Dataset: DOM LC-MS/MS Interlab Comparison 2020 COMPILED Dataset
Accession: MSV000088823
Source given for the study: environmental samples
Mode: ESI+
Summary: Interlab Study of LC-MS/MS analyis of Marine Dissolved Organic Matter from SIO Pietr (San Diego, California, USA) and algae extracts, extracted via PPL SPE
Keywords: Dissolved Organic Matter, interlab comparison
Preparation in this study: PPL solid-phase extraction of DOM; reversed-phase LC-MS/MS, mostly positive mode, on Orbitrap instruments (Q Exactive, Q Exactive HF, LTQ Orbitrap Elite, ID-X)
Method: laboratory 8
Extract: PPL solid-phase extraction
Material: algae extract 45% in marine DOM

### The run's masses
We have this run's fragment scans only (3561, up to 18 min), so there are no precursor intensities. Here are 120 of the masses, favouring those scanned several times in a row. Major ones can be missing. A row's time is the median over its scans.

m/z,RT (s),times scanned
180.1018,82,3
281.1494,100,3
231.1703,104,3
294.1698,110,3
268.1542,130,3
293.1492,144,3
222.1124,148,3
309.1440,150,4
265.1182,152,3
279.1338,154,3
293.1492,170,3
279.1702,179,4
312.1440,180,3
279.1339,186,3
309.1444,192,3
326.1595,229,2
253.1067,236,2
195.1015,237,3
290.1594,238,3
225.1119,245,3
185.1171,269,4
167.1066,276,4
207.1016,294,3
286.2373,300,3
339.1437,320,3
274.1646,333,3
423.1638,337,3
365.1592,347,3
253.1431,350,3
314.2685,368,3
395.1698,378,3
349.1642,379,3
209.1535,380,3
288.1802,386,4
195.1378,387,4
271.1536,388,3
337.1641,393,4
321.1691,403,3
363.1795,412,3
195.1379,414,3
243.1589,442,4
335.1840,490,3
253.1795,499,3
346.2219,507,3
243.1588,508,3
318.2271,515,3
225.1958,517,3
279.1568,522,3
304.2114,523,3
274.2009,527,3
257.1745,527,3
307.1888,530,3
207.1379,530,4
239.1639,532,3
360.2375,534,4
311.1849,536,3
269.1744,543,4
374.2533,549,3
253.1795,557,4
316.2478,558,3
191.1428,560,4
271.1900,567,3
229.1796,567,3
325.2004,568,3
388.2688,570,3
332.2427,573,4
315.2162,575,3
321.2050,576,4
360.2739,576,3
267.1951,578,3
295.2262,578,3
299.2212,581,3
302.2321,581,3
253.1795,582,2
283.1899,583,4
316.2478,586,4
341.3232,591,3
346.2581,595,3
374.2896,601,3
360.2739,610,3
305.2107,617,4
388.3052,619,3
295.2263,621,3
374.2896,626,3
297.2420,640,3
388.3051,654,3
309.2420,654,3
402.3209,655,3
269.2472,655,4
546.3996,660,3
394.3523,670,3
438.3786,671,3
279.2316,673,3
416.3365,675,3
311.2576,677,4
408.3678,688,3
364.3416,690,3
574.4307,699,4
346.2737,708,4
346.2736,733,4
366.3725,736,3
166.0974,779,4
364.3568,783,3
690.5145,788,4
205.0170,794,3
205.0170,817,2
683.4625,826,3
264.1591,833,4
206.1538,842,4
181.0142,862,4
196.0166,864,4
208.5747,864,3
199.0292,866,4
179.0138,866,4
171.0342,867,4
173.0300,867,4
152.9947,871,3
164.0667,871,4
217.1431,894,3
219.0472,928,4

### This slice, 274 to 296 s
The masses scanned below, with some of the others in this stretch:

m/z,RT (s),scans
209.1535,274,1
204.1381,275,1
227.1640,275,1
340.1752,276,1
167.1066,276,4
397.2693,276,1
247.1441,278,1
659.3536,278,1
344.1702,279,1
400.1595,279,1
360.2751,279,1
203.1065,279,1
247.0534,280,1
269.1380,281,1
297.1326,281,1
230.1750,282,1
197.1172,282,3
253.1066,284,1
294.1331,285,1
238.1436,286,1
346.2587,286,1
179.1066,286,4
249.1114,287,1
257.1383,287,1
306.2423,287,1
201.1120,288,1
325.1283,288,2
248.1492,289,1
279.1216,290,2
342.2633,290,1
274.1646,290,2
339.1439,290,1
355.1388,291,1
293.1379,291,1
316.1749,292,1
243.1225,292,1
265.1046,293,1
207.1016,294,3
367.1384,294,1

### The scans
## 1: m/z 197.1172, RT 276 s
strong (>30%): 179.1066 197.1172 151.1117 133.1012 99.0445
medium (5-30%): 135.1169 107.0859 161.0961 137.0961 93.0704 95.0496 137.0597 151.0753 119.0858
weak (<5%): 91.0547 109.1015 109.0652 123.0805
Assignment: Likely formula C11H16O3 ([M+H]+, ion C11H17O3+). (p = 0.86).
Peaks: 91.0547 C7H7+ | 93.0704 C7H9+ | 95.0496 C6H7O+ | 99.0445 C5H7O2+ (loss of C6H10O) | 107.0859 C8H11+ (loss of C3H6O3) | 109.0652 C7H9O+ (loss of C4H8O2) | 109.1015 C8H13+ (loss of C3H4O3) | 119.0858 C9H11+ (loss of C2H6O3) | 123.0805 C8H11O+ (loss of C3H6O2) | 133.1012 C10H13+ (loss of CH2O2 + H2O) | 135.1169 C10H15+ (loss of CH2O3) | 137.0597 C8H9O2+ (loss of C3H8O) | 137.0961 C9H13O+ (loss of C2H4O2) | 151.0753 C9H11O2+ (loss of C2H6O) | 151.1117 C10H15O+ (loss of CH2O2) | 161.0961 C11H13O+ (loss of 2 H2O) | 179.1066 C11H15O2+ (loss of H2O) | 197.1172 C11H17O3+ precursor
Candidates for C11H16O3 [M+H]+, with the chance of each: 0.23 Loliolide, CC1(C)CC(O)CC2(C)OC(=O)C=C12 | 0.77 other

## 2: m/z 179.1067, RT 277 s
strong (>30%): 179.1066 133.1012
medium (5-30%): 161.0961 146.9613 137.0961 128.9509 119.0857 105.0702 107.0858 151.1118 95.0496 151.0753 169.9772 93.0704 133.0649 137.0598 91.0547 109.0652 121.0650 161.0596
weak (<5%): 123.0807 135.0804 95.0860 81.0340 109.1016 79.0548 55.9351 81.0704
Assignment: Likely formula C11H14O2 ([M+H]+, ion C11H15O2+). (p = 0.75).
Peaks: 79.0548 C6H7+ | 81.0340 C5H5O+ (loss of C6H10O) | 81.0704 C6H9+ (loss of C5H6O2) | 91.0547 C7H7+ (loss of C4H8O2) | 93.0704 C7H9+ (loss of C4H6O2) | 95.0496 C6H7O+ (loss of C5H8O) | 95.0860 C7H11+ (loss of C4H4O2) | 105.0702 C8H9+ (loss of C3H6O2) | 107.0858 C8H11+ (loss of C3H4O2) | 109.0652 C7H9O+ (loss of C4H6O) | 109.1016 C8H13+ (loss of C3H2O2) | 119.0857 C9H11+ (loss of C2H4O2) | 121.0650 C8H9O+ (loss of C3H6O) | 123.0807 C8H11O+ (loss of C3H4O) | 133.0649 C9H9O+ (loss of C2H6O) | 133.1012 C10H13+ (loss of CH2O2) | 135.0804 C9H11O+ (loss of C2H4O) | 137.0598 C8H9O2+ (loss of C3H6) | 137.0961 C9H13O+ (loss of C2H2O) | 151.0753 C9H11O2+ (loss of C2H4) | 151.1118 C10H15O+ (loss of CO) | 161.0961 C11H13O+ (loss of H2O) | 179.1066 C11H15O2+ precursor
Candidates, with the chance of each: 0.19 Loliolide, CC1(C)CC(O)CC2(C)OC(=O)C=C12 as [M+H-H2O]+ | 0.04 4a,7-dimethyl-6,8a-dihydro-5H-chromen-2-one, CC1=CC2OC(=O)C=CC2(C)CC1 as [M+H]+ | 0.77 other

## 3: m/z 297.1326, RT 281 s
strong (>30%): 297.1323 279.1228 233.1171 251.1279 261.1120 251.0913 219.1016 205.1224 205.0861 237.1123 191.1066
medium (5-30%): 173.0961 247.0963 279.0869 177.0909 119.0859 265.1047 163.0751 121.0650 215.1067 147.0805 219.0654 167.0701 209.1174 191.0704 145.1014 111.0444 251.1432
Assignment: Likely formula C15H20O6 ([M+H]+, ion C15H21O6+). (p = 0.94).
Peaks: 111.0444 C6H7O2+ | 119.0859 C9H11+ | 121.0650 C8H9O+ | 145.1014 C11H13+ | 147.0805 C10H11O+ | 163.0751 C10H11O2+ | 167.0701 C9H11O3+ | 173.0961 C12H13O+ | 177.0909 C11H13O2+ | 191.0704 C11H11O3+ | 191.1066 C12H15O2+ | 205.0861 C12H13O3+ (loss of C3H8O3) | 205.1224 C13H17O2+ (loss of C2H4O4) | 209.1174 C12H17O3+ (loss of C3H4O3) | 215.1067 C14H15O2+ | 219.0654 C12H11O4+ | 219.1016 C13H15O3+ (loss of C2H6O3) | 233.1171 C14H17O3+ (loss of CH2O2 + H2O) | 237.1123 C13H17O4+ (loss of C2H4O2) | 247.0963 C14H15O4+ | 251.0913 C13H15O5+ (loss of C2H6O) | 251.1279 C14H19O4+ (loss of CH2O2) | 261.1120 C15H17O4+ (loss of 2 H2O) | 279.1228 C15H19O5+ (loss of H2O) | 297.1323 C15H21O6+ precursor

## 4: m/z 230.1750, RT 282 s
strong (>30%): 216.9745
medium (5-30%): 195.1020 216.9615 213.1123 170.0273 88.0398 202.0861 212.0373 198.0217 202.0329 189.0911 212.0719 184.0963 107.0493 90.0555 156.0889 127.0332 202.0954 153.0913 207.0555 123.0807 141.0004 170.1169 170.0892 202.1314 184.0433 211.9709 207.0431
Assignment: Best ion formula, uncertain: C12H24NO3+. This scan alone may not settle the call.

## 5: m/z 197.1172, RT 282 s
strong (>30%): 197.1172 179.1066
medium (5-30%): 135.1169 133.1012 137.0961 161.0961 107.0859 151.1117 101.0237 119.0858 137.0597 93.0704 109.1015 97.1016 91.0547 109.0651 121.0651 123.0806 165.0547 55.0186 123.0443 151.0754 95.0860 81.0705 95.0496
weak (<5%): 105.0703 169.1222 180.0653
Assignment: Tentative: Loliolide (C11H16O3, [M+H]+), C1C(O)CC(C)(C)C2=CC(=O)OC12C, or a close isomer. Compound class: Organoheterocyclic compounds / Benzofurans.
Peaks: 81.0705 C6H9+ | 91.0547 C7H7+ | 93.0704 C7H9+ | 95.0496 C6H7O+ | 95.0860 C7H11+ | 105.0703 C8H9+ (loss of C3H8O3) | 107.0859 C8H11+ (loss of C3H6O3) | 109.0651 C7H9O+ (loss of C4H8O2) | 109.1015 C8H13+ (loss of C3H4O3) | 119.0858 C9H11+ (loss of C2H6O3) | 121.0651 C8H9O+ (loss of C3H8O2) | 123.0443 C7H7O2+ (loss of C4H10O) | 123.0806 C8H11O+ (loss of C3H6O2) | 133.1012 C10H13+ (loss of CH2O2 + H2O) | 135.1169 C10H15+ (loss of CH2O3) | 137.0597 C8H9O2+ (loss of C3H8O) | 137.0961 C9H13O+ (loss of C2H4O2) | 151.0754 C9H11O2+ (loss of C2H6O) | 151.1117 C10H15O+ (loss of CH2O2) | 161.0961 C11H13O+ (loss of 2 H2O) | 169.1222 C10H17O2+ (loss of CO) | 179.1066 C11H15O2+ (loss of H2O) | 197.1172 C11H17O3+ precursor

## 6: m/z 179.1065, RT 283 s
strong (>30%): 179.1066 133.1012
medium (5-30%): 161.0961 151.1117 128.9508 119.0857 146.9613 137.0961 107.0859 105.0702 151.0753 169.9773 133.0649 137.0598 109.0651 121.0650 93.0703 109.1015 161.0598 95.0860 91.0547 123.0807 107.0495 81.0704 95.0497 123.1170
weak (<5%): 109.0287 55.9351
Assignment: Ion formula C11H15O2+; adduct and structure open. (p = 1.00).
Peaks: 81.0704 C6H9+ (loss of C5H6O2) | 91.0547 C7H7+ (loss of C4H8O2) | 93.0703 C7H9+ (loss of C4H6O2) | 95.0497 C6H7O+ (loss of C5H8O) | 95.0860 C7H11+ (loss of C4H4O2) | 105.0702 C8H9+ (loss of C3H6O2) | 107.0495 C7H7O+ (loss of C4H8O) | 107.0859 C8H11+ (loss of C3H4O2) | 109.0287 C6H5O2+ (loss of C5H10) | 109.0651 C7H9O+ (loss of C4H6O) | 109.1015 C8H13+ (loss of C3H2O2) | 119.0857 C9H11+ (loss of C2H4O2) | 121.0650 C8H9O+ (loss of C3H6O) | 123.0807 C8H11O+ (loss of C3H4O) | 123.1170 C9H15+ (loss of C2O2) | 133.0649 C9H9O+ (loss of C2H6O) | 133.1012 C10H13+ (loss of CH2O2) | 137.0598 C8H9O2+ (loss of C3H6) | 137.0961 C9H13O+ (loss of C2H2O) | 151.0753 C9H11O2+ (loss of C2H4) | 151.1117 C10H15O+ (loss of CO) | 161.0961 C11H13O+ (loss of H2O) | 179.1066 C11H15O2+ precursor

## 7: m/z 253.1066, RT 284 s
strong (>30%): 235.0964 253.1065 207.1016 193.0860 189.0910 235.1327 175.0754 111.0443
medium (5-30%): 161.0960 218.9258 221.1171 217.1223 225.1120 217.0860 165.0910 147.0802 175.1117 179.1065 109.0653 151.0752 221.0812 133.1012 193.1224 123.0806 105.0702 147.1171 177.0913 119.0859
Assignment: Ion formula C13H17O5+; adduct and structure open. (p = 1.00).
Peaks: 105.0702 C8H9+ | 109.0653 C7H9O+ | 111.0443 C6H7O2+ | 119.0859 C9H11+ | 123.0806 C8H11O+ | 133.1012 C10H13+ | 147.0802 C10H11O+ | 147.1171 C11H15+ | 151.0752 C9H11O2+ | 161.0960 C11H13O+ (loss of C2H4O4) | 165.0910 C10H13O2+ (loss of C3H4O3) | 175.0754 C11H11O2+ (loss of C2H6O3) | 175.1117 C12H15O+ (loss of CH2O4) | 177.0913 C11H13O2+ (loss of C2H4O3) | 179.1065 C11H15O2+ (loss of C2H2O3) | 189.0910 C12H13O2+ (loss of CH2O2 + H2O) | 193.0860 C11H13O3+ (loss of C2H4O2) | 207.1016 C12H15O3+ (loss of CH2O2) | 217.0860 C13H13O3+ (loss of 2 H2O) | 221.0812 C12H13O4+ (loss of CH4O) | 225.1120 C12H17O4+ (loss of CO) | 235.0964 C13H15O4+ (loss of H2O) | 253.1065 C13H17O5+ precursor

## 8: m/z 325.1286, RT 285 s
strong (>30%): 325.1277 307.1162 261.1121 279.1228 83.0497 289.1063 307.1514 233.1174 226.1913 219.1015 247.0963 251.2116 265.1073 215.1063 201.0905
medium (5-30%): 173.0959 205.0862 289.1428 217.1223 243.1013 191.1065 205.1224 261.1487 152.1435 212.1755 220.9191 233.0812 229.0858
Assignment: Likely formula C16H20O7 ([M+H]+, ion C16H21O7+). (p = 0.82).
Peaks: 83.0497 C5H7O+ | 173.0959 C12H13O+ | 191.1065 C12H15O2+ | 201.0905 C13H13O2+ | 205.0862 C12H13O3+ | 205.1224 C13H17O2+ | 215.1063 C14H15O2+ | 217.1223 C14H17O2+ | 219.1015 C13H15O3+ | 229.0858 C14H13O3+ | 233.0812 C13H13O4+ (loss of C3H8O3) | 233.1174 C14H17O3+ (loss of C2H4O4) | 243.1013 C15H15O3+ | 247.0963 C14H15O4+ (loss of C2H6O3) | 261.1121 C15H17O4+ (loss of CH2O2 + H2O) | 265.1073 C14H17O5+ (loss of C2H4O2) | 279.1228 C15H19O5+ (loss of CH2O2) | 325.1277 C16H21O7+ precursor

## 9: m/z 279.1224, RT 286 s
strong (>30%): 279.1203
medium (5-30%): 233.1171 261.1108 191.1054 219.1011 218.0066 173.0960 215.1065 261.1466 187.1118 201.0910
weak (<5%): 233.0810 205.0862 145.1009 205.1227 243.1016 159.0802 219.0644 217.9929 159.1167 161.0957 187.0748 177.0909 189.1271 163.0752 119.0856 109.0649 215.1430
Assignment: Neutral losses: CH2O2 to 233.1171, C2H6O to 233.0810, C2H4O2 to 219.1011, CH2O2 + H2O to 215.1065. By mass alone: 173.0960 C12H13O+, 159.1167 C12H15+, 119.0856 C9H11+, 109.0649 C7H9O+. Formula: undetermined. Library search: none.

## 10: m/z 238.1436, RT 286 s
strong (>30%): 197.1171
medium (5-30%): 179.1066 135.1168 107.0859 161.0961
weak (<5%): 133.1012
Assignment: Ion formula C13H20NO3+; adduct and structure open. (p = 0.91).
Peaks: 107.0859 C8H11+ | 133.1012 C10H13+ | 135.1168 C10H15+ | 161.0961 C11H13O+ (loss of C2H7NO2) | 179.1066 C11H15O2+ (loss of C2H5NO) | 197.1171 C11H17O3+ (loss of C2H3N)

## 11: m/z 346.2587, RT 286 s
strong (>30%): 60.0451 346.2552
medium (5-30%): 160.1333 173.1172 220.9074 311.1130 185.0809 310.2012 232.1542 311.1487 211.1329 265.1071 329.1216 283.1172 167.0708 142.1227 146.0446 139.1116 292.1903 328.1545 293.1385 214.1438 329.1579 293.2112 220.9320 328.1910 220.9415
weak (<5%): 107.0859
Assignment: By mass alone: 173.1172 C9H17O3+, 160.1333 C8H18NO2+, 142.1227 C8H16NO+, 139.1116 C9H15O+. Formula: undetermined. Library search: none.

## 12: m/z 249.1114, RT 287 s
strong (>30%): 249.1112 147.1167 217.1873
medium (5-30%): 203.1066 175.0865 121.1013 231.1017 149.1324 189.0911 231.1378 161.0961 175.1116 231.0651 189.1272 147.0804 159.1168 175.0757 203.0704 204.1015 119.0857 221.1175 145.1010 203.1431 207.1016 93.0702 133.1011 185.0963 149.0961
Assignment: Ion formula C14H17O4+; adduct and structure open. (p = 1.00).
Peaks: 93.0702 C7H9+ | 119.0857 C9H11+ | 121.1013 C9H13+ | 133.1011 C10H13+ | 145.1010 C11H13+ | 147.0804 C10H11O+ | 147.1167 C11H15+ | 149.0961 C10H13O+ | 149.1324 C11H17+ (loss of C3O4) | 159.1168 C12H15+ (loss of C2H2O4) | 161.0961 C11H13O+ (loss of C3H4O3) | 175.0757 C11H11O2+ (loss of C3H6O2) | 175.1116 C12H15O+ (loss of C2H2O3) | 185.0963 C13H13O+ (loss of CH2O2 + H2O) | 189.0911 C12H13O2+ (loss of C2H4O2) | 203.0704 C12H11O3+ (loss of C2H6O) | 203.1066 C13H15O2+ (loss of CH2O2) | 207.1016 C12H15O3+ (loss of C2H2O) | 221.1175 C13H17O3+ (loss of CO) | 231.1017 C14H15O3+ (loss of H2O) | 249.1112 C14H17O4+ precursor

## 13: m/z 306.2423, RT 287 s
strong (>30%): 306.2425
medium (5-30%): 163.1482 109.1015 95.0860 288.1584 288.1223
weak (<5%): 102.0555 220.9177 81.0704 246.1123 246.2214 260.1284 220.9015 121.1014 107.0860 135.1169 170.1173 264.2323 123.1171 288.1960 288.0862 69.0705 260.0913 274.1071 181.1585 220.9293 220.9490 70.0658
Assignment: Ion formula C19H32NO2+; adduct and structure open. (p = 0.93).
Peaks: 69.0705 C5H9+ | 70.0658 C4H8N+ | 81.0704 C6H9+ | 95.0860 C7H11+ | 102.0555 C4H8NO2+ | 107.0860 C8H11+ | 109.1015 C8H13+ | 121.1014 C9H13+ | 123.1171 C9H15+ | 135.1169 C10H15+ | 163.1482 C12H19+ | 170.1173 C9H16NO2+ | 181.1585 C12H21O+ | 246.2214 C17H28N+ (loss of C2H4O2) | 264.2323 C17H30NO+ (loss of C2H2O) | 306.2425 C19H32NO2+ precursor

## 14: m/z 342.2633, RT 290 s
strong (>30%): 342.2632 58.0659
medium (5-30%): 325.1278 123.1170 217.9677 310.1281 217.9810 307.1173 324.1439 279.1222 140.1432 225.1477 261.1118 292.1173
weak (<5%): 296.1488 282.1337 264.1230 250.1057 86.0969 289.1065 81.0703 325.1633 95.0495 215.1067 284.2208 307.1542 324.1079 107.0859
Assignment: Best ion formula, uncertain: C19H36NO4+.

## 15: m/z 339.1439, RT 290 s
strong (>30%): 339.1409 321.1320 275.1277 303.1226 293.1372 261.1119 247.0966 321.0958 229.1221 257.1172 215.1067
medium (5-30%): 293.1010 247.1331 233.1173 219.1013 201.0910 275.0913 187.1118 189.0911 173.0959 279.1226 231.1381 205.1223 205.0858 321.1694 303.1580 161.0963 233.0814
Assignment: Neutral losses: 2 H2O to 303.1226, C2H4O2 to 279.1226, CH2O2 + H2O to 275.1277. By mass alone: 173.0959 C12H13O+. Formula: undetermined. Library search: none.

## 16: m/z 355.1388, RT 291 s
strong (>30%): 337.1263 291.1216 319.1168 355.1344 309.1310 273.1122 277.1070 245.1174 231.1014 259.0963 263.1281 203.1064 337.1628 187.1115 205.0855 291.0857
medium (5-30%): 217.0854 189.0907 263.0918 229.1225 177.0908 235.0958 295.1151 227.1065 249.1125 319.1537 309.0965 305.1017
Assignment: Formula: undetermined. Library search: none.

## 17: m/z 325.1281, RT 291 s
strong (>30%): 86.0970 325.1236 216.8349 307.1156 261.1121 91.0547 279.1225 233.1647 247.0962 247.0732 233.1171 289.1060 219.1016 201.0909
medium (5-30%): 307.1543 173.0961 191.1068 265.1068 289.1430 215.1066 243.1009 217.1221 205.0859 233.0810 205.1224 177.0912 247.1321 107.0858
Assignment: Neutral losses: CH2O2 to 279.1225, C2H4O2 to 265.1068, CH2O2 + H2O to 261.1121. By mass alone: 107.0858 C8H11+, 91.0547 C7H7+, 86.0970 C5H12N+. Possible markers: 91.0547 (benzyl or tropylium), 86.0970 (leucine or isoleucine immonium). Formula: undetermined. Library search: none.

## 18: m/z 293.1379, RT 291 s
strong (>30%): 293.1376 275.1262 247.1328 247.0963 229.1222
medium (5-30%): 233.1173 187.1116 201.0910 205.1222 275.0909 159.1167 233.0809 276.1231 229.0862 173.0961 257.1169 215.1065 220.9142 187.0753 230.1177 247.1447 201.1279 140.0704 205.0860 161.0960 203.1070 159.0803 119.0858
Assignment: Ion formula C16H21O5+; adduct and structure open. (p = 0.98).
Peaks: 119.0858 C9H11+ | 159.0803 C11H11O+ | 159.1167 C12H15+ | 161.0960 C11H13O+ | 173.0961 C12H13O+ | 187.0753 C12H11O2+ | 187.1116 C13H15O+ | 201.0910 C13H13O2+ (loss of C3H8O3) | 201.1279 C14H17O+ (loss of C2H4O4) | 203.1070 C13H15O2+ (loss of C3H6O3) | 205.0860 C12H13O3+ (loss of C4H8O2) | 205.1222 C13H17O2+ (loss of C3H4O3) | 215.1065 C14H15O2+ (loss of C2H6O3) | 229.0862 C14H13O3+ | 229.1222 C15H17O2+ (loss of CH2O2 + H2O) | 233.0809 C13H13O4+ (loss of C3H8O) | 233.1173 C14H17O3+ (loss of C2H4O2) | 247.0963 C14H15O4+ (loss of C2H6O) | 247.1328 C15H19O3+ (loss of CH2O2) | 257.1169 C16H17O3+ (loss of 2 H2O) | 293.1376 C16H21O5+ precursor

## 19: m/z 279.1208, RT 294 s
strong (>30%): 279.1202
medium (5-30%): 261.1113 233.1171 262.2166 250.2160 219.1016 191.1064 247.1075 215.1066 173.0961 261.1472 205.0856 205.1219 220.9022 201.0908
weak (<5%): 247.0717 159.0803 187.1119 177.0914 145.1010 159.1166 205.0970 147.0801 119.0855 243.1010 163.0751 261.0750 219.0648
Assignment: Best ion formula, uncertain: C13H20NaO5+. This ion alone may not settle the call.

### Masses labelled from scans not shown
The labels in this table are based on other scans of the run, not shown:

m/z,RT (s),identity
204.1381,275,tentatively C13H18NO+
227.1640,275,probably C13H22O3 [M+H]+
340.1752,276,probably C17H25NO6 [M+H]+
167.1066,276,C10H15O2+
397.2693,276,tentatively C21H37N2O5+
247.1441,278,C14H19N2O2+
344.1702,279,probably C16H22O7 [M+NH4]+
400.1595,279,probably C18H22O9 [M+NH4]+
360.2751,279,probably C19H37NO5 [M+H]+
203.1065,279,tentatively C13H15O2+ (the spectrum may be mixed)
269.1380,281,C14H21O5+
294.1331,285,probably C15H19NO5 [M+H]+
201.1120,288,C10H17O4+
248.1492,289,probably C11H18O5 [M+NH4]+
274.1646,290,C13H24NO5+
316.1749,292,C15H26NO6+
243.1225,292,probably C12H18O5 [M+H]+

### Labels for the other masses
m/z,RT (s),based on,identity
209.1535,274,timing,probably [M+H-H2O]+ of the molecule that gives 227.1640 (C13H22O3)
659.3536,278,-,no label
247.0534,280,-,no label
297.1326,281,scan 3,probably C15H20O6 [M+H]+
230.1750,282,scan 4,tentatively C12H24NO3+
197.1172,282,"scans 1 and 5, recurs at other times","tentatively Loliolide or an isomer, C11H16O3 [M+H]+ (perhaps background, or a peak's tail)"
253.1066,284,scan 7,C13H17O5+
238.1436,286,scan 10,C13H20NO3+
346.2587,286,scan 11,no label
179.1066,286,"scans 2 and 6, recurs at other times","probably C11H14O2 [M+H]+ (perhaps background, or a peak's tail)"
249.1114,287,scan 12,C14H17O4+
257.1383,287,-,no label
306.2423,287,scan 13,C19H32NO2+
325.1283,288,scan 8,probably C16H20O7 [M+H]+
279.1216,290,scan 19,tentatively C13H20NaO5+
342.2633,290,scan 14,tentatively C19H36NO4+
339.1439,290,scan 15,no label
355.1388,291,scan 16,no label
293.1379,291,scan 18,C16H21O5+
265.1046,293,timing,probably [M+Na]+ of the molecule that gives 243.1225 (C12H18O5)
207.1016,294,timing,probably [M+H-2H2O]+ of the molecule that gives 243.1225 (C12H18O5)
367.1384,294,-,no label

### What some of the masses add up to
- At 275 s, 2 masses probably come from one molecule, C13H22O3: 227.1640 [M+H]+ and 209.1535 [M+H-H2O]+.
- At 292 s, 3 masses probably come from one molecule, C12H18O5: 243.1225 [M+H]+, 265.1046 [M+Na]+ and 207.1016 [M+H-2H2O]+.